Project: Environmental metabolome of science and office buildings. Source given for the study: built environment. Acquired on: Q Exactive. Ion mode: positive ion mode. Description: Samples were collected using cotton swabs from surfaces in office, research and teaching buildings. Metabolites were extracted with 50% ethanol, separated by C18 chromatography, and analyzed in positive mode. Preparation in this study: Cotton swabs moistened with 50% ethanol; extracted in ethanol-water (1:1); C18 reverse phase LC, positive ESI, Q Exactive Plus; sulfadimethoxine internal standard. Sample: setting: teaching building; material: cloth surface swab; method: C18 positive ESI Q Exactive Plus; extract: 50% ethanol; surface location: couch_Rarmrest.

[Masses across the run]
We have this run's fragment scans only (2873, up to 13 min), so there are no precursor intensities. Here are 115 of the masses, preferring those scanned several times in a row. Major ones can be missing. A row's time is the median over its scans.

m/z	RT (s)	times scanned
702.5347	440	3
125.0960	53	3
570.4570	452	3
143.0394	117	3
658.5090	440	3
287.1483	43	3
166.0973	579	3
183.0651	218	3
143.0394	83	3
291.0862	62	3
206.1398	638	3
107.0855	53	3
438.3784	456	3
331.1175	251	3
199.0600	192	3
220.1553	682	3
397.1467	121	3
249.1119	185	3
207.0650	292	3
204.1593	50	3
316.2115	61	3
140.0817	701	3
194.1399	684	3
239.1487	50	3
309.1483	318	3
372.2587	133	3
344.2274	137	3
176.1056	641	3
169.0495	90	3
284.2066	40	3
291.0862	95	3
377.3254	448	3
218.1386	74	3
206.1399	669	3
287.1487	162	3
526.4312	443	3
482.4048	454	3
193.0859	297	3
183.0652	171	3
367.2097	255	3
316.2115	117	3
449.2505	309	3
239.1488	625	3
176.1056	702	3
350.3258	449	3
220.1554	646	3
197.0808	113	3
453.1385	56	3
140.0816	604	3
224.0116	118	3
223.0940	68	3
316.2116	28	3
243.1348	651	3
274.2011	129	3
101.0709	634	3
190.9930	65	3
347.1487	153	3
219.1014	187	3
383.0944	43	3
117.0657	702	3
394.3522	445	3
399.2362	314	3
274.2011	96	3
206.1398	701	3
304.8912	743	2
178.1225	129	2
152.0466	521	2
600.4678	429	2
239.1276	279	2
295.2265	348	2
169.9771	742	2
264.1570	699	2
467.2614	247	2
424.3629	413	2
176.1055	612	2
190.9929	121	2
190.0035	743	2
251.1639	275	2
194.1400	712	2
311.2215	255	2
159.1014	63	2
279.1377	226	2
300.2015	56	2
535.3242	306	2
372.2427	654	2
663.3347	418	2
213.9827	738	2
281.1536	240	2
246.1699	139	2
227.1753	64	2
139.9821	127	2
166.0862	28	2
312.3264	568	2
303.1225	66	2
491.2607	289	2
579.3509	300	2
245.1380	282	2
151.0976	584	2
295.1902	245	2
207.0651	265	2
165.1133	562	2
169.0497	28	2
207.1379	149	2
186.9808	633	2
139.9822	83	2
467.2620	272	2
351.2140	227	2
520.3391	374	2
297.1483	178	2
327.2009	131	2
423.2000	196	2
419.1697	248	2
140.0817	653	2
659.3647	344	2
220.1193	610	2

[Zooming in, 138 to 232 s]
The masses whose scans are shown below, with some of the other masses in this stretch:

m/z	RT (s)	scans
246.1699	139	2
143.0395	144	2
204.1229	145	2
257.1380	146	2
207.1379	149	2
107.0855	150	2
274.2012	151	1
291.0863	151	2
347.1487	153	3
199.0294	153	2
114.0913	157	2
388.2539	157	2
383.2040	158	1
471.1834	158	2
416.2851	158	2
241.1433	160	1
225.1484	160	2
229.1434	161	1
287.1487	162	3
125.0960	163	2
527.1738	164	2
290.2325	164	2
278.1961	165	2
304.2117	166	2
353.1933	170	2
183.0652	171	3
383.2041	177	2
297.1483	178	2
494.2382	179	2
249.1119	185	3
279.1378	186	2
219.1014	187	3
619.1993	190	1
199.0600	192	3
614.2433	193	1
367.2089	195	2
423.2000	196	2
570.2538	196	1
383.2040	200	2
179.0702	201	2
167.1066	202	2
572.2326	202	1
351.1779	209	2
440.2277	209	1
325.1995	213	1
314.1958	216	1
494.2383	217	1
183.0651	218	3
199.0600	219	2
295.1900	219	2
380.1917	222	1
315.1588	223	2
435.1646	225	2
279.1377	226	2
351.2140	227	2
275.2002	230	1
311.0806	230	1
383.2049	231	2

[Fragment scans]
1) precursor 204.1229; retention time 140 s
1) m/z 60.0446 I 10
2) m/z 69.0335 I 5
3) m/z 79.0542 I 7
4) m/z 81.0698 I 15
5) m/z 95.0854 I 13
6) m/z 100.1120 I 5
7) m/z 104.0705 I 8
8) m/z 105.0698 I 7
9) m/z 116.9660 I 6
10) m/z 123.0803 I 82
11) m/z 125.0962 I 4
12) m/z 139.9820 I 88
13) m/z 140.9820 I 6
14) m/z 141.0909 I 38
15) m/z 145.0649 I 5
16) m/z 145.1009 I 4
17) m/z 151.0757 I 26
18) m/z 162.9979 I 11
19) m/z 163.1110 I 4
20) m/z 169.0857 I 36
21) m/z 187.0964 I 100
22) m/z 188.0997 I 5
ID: Likely formula C9H14O4 ([M+NH4]+, ion C9H18NO4+). Estimated probability 0.98.

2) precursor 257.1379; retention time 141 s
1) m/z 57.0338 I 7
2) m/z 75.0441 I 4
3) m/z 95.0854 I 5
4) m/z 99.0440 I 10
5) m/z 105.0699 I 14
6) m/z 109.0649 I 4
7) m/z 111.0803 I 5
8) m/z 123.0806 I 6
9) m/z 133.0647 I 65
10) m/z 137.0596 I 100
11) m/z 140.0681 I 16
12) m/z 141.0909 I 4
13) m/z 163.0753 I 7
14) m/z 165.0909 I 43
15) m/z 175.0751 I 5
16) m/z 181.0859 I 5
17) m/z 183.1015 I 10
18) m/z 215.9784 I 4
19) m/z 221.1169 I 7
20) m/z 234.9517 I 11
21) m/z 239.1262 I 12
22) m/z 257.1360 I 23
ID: Tentative composition C13H21O5+. Estimated probability 0.57.
Candidates for C13H20O5 [M+H]+, with the chance of each: 2-[4-(3-Hydroxypropyl)-2-methoxyphenoxy]-1,3-propanediol, COc1cc(CCCO)ccc1OC(CO)CO: 0.42 | something else: 0.58

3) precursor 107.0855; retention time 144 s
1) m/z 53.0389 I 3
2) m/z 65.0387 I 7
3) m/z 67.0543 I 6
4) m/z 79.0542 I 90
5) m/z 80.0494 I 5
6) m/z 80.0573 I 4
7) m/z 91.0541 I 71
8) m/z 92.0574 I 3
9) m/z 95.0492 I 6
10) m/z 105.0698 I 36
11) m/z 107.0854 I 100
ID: Composition C8H11+; not identified further. May be an in-source fragment. Estimated probability 1.00.

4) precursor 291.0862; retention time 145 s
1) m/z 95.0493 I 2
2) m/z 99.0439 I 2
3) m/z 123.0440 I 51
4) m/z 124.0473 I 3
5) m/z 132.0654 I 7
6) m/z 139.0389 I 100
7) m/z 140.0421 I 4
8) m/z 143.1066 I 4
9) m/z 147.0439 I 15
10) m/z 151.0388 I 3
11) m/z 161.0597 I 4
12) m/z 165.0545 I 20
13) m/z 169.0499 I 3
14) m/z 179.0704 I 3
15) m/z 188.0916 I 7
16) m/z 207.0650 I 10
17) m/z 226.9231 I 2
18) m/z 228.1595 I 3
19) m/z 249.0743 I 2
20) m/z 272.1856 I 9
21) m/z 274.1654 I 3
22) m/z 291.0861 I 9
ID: Level 2: epicatechin | C15H14O6 | [M+H]+ | Oc1cc(O)c2c(c1)OC(c1ccc(O)c(O)c1)C(O)C2 Could also be 3`,4,4`,5,7-Pentahydroxyflavan (Oc1cc(O)c2c(c1)OC(c1ccc(O)c(O)c1)CC2O).

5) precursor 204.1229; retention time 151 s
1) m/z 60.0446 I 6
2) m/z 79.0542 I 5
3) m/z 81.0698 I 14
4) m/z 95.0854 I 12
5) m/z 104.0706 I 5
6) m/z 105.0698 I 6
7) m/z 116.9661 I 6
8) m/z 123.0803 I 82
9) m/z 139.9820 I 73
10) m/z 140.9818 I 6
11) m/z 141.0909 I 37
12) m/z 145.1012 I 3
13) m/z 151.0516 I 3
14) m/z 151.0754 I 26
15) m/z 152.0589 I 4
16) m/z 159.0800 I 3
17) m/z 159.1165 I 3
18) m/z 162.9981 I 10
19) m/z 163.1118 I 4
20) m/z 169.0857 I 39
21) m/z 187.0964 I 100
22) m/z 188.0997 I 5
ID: Likely formula C9H14O4 ([M+NH4]+, ion C9H18NO4+). Estimated probability 0.98.

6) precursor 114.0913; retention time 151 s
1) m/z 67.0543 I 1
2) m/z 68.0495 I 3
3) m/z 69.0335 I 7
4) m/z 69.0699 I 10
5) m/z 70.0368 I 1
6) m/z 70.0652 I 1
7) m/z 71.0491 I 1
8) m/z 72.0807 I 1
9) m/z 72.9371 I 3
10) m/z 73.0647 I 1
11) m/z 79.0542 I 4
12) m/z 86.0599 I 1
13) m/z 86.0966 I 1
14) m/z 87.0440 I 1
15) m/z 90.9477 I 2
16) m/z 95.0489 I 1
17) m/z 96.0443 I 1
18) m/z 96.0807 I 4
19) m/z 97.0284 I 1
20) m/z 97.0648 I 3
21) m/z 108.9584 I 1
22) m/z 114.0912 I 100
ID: Composition C6H12NO+; not identified further. Estimated probability 1.00.

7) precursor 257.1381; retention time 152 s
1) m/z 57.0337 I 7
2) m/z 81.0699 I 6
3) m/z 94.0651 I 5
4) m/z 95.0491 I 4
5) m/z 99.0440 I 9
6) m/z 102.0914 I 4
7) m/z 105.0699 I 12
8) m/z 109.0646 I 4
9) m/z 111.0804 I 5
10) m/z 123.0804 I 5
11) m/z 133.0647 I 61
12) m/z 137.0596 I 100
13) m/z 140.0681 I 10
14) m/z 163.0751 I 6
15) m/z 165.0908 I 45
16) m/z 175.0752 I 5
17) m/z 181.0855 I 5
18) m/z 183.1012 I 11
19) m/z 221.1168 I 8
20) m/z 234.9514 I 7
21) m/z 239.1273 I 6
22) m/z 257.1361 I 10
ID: Composition C13H21O5+; not identified further. Estimated probability 0.99.

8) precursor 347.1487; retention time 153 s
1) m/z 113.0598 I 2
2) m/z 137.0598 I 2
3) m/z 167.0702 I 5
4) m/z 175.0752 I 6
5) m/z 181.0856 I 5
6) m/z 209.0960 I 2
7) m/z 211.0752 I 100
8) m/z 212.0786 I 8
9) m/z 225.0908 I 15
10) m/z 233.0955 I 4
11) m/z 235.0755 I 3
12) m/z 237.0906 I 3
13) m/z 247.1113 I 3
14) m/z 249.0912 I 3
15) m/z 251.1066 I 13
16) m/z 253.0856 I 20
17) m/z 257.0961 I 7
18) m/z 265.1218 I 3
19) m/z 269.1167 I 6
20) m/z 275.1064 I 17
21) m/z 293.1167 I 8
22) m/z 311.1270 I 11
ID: Composition C19H23O6+; not identified further. Estimated probability 0.98.

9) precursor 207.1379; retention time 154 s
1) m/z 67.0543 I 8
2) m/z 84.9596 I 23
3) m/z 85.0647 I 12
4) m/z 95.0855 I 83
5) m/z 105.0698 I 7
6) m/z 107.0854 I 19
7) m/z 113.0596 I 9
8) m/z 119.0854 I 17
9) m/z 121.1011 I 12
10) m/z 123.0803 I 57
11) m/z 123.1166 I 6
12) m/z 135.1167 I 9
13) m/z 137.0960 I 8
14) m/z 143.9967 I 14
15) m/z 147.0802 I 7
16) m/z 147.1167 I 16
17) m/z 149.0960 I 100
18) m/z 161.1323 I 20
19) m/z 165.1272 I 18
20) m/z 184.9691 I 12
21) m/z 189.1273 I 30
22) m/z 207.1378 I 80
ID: Composition C13H19O2+; not identified further. Estimated probability 1.00.

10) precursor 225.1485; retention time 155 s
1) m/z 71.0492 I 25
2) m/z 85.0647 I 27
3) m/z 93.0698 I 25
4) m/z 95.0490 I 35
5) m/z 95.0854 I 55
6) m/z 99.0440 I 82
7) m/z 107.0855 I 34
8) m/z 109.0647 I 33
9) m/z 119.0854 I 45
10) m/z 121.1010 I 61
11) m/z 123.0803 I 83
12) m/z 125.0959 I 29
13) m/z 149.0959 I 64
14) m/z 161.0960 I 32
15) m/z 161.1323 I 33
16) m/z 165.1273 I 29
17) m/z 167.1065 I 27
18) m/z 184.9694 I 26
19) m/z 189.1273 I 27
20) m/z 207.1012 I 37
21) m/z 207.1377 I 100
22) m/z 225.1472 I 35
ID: Likely formula C13H20O3 ([M+H]+, ion C13H21O3+). Estimated probability 0.89.

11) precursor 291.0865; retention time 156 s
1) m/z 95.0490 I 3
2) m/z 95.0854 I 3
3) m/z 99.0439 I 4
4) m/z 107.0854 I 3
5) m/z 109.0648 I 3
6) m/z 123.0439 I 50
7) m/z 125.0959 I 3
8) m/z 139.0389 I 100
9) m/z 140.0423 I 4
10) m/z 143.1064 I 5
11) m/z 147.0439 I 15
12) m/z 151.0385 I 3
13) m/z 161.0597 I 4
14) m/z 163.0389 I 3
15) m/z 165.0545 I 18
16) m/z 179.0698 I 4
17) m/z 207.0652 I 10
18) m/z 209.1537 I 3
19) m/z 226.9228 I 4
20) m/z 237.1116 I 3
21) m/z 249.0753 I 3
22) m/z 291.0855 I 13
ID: [M+H]+, C15H14O6, Oc1cc(O)c2c(c1)OC(c1ccc(O)c(O)c1)C(O)C2, epicatechin [level 2] The isomer 3`,4,4`,5,7-Pentahydroxyflavan (Oc1cc(O)c2c(c1)OC(c1ccc(O)c(O)c1)CC2O) fits about as well.

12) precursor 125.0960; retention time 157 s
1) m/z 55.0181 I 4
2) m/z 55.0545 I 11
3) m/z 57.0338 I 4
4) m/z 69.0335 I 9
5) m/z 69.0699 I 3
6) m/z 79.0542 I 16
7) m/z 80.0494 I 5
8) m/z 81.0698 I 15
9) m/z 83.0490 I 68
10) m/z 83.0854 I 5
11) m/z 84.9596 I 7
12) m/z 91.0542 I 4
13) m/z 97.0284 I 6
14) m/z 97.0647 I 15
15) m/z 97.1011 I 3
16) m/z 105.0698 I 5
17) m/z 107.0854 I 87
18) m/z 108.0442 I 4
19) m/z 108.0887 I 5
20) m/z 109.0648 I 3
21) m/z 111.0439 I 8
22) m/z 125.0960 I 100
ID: Composition C8H13O+; not identified further. May be an in-source fragment. Estimated probability 1.00.

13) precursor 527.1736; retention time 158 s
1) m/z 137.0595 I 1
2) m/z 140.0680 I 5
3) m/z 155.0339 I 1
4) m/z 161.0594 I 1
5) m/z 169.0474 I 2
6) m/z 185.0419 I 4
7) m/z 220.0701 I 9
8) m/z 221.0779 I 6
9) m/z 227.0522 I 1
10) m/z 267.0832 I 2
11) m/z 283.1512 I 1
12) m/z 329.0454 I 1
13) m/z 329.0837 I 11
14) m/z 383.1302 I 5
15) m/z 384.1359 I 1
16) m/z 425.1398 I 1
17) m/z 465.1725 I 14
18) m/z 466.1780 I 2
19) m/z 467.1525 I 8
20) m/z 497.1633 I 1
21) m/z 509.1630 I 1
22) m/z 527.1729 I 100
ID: Likely formula C22H32O13 ([M+Na]+, ion C22H32NaO13+). Estimated probability 0.99. Class: Saccharolipids.
Candidates for C22H32O13 [M+Na]+, with the chance of each: COc1cc(CCO)cc(OC)c1OC1OC(COC(=O)CC(C)(O)CC(=O)O)C(O)C(O)C1O (in silico): 0.10 | COc1cc(CC(O)CO)ccc1OC1OC(COC(=O)CC(C)(O)CC(=O)O)C(O)C(O)C1O (in silico): 0.04 | something else: 0.86

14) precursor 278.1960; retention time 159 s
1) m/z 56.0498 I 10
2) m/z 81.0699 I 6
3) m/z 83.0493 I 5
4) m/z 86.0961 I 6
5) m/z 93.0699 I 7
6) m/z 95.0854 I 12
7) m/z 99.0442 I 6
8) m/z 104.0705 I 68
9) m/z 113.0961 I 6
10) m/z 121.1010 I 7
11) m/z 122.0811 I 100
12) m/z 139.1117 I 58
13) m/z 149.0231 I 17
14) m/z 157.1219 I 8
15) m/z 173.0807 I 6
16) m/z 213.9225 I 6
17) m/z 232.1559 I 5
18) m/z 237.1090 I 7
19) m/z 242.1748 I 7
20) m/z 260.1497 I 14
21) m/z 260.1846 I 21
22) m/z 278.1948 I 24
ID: Composition C13H28NO5+; not identified further. Estimated probability 1.00.

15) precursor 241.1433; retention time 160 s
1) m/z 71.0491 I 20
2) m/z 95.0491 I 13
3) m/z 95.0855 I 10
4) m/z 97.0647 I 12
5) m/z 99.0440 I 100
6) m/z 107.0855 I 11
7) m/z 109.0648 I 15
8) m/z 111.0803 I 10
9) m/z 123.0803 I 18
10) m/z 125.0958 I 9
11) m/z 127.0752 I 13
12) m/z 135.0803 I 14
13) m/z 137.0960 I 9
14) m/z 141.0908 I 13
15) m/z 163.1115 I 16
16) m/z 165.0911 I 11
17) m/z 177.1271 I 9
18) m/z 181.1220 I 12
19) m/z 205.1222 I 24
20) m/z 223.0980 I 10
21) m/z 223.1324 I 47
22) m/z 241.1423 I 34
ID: Composition C13H21O4+; not identified further. Estimated probability 0.99.
Candidates for C13H20O4 [M+H]+, with the chance of each: tridecane-2,5,8,11-tetrone, CCC(=O)CCC(=O)CCC(=O)CCC(C)=O: 0.10 | tridecane-2,5,8,12-tetrone, CC(=O)CCCC(=O)CCC(=O)CCC(C)=O: 0.06 | tridecane-2,5,9,12-tetrone, CC(=O)CCC(=O)CCCC(=O)CCC(C)=O: 0.06 | something else: 0.78

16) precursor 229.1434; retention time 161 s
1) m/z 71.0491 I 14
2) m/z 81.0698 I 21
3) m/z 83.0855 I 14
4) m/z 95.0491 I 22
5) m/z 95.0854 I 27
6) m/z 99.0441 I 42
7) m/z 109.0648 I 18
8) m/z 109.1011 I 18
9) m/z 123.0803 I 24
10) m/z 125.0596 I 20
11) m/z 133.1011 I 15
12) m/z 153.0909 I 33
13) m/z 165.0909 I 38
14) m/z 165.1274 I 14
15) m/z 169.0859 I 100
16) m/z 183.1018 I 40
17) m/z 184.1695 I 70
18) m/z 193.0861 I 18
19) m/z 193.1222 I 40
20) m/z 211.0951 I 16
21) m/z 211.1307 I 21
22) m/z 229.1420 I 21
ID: Composition C12H21O4+; not identified further. May be an in-source fragment. Estimated probability 1.00.

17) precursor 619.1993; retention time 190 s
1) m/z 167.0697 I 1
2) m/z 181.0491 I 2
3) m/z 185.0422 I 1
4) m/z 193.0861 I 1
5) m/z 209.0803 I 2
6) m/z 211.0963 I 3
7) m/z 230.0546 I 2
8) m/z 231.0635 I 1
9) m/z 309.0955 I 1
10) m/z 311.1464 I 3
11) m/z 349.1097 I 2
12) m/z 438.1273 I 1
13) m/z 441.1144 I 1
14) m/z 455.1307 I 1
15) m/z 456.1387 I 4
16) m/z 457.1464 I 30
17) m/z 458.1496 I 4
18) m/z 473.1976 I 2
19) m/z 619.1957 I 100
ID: Likely formula C28H36O14 ([M+Na]+, ion C28H36NaO14+). Estimated probability 0.95.
Candidates for C28H36O14 [M+Na]+, with the chance of each: COc1cc(C(=O)C2COC(c3cc(OC)c(OC4OC(CO)C(O)C(O)C4O)c(OC)c3)C2CO)cc(OC)c1O: 0.16 | COc1cc(C=CCO)cc(OC)c1OC(CO)C(=O)c1cc(OC)c(OC2OC(CO)C(O)C(O)C2O)c(OC)c1 (in silico): 0.06 | something else: 0.78

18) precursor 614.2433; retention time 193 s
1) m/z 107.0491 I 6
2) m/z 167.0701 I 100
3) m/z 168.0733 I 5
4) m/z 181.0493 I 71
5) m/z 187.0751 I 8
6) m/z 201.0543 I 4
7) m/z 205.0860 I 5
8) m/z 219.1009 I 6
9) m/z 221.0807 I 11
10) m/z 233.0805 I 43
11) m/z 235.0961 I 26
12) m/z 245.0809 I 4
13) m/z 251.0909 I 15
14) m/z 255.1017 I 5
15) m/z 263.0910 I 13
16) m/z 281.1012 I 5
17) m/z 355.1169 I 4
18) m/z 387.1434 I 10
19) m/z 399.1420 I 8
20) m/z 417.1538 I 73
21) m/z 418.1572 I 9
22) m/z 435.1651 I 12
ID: Appears at about the same time as scan 17, and the two masses fit one molecule, C28H36O14, as [M+Na]+ there and [M+NH4]+ here. [M+NH4]+ of C28H36O14; a weak lead is COc1cc(C(=O)C2COC(c3cc(OC)c(OC4OC(CO)C(O)C(O)C4O)c(OC)c3)C2CO)cc(OC)c1O or something close to it. Estimated probability 0.52. Class: Lignan glycosides.

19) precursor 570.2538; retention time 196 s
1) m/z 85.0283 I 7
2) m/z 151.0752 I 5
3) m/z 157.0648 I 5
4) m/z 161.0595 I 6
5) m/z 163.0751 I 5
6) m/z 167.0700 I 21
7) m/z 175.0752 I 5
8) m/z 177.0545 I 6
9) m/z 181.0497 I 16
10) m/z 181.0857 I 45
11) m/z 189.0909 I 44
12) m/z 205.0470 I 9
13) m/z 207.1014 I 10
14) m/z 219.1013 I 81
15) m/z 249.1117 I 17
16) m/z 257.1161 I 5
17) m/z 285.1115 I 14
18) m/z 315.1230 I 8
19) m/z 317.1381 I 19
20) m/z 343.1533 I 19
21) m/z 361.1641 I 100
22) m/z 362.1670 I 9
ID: Likely formula C27H36O12 ([M+NH4]+, ion C27H40NO12+). Estimated probability 0.94.

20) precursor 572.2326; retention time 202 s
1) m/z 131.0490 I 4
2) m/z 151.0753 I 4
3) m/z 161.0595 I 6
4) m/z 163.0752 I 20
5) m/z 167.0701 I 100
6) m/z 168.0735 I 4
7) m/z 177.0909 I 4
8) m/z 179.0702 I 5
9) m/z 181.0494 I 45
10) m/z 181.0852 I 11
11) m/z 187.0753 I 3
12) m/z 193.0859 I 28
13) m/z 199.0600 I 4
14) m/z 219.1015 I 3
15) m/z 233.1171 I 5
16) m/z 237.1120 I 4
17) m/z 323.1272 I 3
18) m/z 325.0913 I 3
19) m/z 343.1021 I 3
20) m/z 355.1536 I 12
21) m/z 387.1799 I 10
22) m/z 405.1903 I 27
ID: Likely formula C26H34O13 ([M+NH4]+, ion C26H38NO13+). Estimated probability 0.93.

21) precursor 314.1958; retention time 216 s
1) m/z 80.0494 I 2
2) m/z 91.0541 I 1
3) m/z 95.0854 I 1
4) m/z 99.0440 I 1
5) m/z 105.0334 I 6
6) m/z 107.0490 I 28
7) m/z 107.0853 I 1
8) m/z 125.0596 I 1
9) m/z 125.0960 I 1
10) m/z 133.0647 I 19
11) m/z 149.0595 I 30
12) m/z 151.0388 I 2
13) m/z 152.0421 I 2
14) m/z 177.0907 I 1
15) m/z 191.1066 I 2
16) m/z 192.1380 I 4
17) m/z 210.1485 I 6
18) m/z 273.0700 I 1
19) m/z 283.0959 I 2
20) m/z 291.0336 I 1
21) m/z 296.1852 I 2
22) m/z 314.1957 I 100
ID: Likely formula C16H24O5 ([M+NH4]+, ion C16H28NO5+). Estimated probability 0.75.

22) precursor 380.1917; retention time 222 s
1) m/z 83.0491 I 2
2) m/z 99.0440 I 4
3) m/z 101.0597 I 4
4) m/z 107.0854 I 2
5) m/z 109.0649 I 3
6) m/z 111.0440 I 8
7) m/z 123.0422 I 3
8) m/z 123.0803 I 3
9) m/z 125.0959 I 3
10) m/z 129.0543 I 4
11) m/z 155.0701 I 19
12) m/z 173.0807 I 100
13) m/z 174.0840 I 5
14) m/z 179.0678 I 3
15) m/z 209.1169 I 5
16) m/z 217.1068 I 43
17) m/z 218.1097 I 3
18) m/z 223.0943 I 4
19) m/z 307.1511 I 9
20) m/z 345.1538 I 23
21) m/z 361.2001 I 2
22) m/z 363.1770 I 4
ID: Likely formula C16H26O9 ([M+NH4]+, ion C16H30NO9+). Estimated probability 0.95.
Candidates for C16H26O9 [M+NH4]+, with the chance of each: O=C(O)CCCCC(=O)OCCOCCOC(=O)CCCCC(=O)O: 0.22 | something else: 0.78

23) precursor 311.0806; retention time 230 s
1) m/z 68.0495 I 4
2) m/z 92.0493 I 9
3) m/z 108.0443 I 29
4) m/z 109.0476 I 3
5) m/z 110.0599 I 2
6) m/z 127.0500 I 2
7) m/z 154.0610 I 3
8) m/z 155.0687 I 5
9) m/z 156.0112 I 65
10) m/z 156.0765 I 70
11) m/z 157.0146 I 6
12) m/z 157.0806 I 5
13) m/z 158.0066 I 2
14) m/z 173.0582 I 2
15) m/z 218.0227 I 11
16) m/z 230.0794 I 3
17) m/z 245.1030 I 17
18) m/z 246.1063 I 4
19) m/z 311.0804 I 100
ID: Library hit: Sulfadimethoxine; C12H14N4O4S; [M+H]+; COc1cc(NS(=O)(=O)c2ccc(N)cc2)nc(OC)n1. Alternative with the same formula: Sulfadoxine (COc1ncnc(NS(=O)(=O)c2ccc(N)cc2)c1OC).

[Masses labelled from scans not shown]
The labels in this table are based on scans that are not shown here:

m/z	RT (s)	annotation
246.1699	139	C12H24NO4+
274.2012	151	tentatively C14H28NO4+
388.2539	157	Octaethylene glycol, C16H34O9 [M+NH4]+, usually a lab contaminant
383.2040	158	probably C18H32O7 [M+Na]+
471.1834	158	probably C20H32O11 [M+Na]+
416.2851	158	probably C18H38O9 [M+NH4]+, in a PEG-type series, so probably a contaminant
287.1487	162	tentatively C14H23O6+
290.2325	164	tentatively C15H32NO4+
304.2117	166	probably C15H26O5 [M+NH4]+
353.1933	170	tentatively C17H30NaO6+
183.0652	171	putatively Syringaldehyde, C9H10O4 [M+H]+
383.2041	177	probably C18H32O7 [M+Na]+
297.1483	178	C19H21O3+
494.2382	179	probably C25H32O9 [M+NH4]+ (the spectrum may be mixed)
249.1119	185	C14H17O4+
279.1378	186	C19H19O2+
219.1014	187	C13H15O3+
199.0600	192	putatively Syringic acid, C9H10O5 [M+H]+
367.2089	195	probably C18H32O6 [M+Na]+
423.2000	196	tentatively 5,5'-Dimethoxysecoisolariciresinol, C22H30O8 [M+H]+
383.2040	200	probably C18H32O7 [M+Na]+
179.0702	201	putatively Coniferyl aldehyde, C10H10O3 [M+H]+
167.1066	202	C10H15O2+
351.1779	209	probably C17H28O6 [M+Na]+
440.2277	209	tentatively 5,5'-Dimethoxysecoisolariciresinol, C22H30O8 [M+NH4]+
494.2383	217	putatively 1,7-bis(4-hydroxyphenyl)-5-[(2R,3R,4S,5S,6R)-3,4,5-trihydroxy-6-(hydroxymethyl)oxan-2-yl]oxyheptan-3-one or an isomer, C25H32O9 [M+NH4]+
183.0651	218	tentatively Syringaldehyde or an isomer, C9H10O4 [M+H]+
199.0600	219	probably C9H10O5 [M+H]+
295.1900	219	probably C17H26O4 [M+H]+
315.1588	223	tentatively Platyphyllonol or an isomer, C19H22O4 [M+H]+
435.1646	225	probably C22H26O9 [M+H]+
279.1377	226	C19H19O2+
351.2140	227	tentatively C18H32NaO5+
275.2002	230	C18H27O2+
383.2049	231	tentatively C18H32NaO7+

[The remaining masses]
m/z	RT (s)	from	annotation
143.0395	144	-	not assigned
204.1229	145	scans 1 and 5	probably C9H14O4 [M+NH4]+
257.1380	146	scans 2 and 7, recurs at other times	tentatively C13H21O5+ (perhaps background, or a peak's tail)
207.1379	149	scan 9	C13H19O2+
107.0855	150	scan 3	C8H11+
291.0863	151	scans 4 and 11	putatively epicatechin or an isomer, C15H14O6 [M+H]+
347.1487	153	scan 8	C19H23O6+
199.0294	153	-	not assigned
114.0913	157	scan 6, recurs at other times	C6H12NO+ (perhaps background, or a peak's tail)
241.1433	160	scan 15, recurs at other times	C13H21O4+ (perhaps background, or a peak's tail)
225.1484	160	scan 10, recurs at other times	probably C13H20O3 [M+H]+ (perhaps background, or a peak's tail)
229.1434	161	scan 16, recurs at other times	C12H21O4+ (perhaps background, or a peak's tail)
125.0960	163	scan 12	C8H13O+
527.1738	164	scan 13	probably C22H32O13 [M+Na]+
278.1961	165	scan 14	C13H28NO5+
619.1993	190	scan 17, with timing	probably [M+Na]+ of the molecule that gives 614.2433 (C28H36O14)
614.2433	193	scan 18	tentatively COc1cc(C(=O)C2COC(c3cc(OC)c(OC4OC(CO)C(O)C(O)C4O)c(OC)c3)C2CO)cc(OC)c1O or an isomer, C28H36O14 [M+NH4]+
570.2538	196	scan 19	probably C27H36O12 [M+NH4]+
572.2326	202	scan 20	probably C26H34O13 [M+NH4]+
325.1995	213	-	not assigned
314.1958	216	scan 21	probably C16H24O5 [M+NH4]+
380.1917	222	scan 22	probably C16H26O9 [M+NH4]+
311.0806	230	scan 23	putatively Sulfadimethoxine or an isomer, C12H14N4O4S [M+H]+, often an added standard

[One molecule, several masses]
- At 193 s, 2 masses probably come from one molecule, tentatively COc1cc(C(=O)C2COC(c3cc(OC)c(OC4OC(CO)C(O)C(O)C4O)c(OC)c3)C2CO)cc(OC)c1O or an isomer (C28H36O14): 614.2433 [M+NH4]+ and 619.1993 [M+Na]+.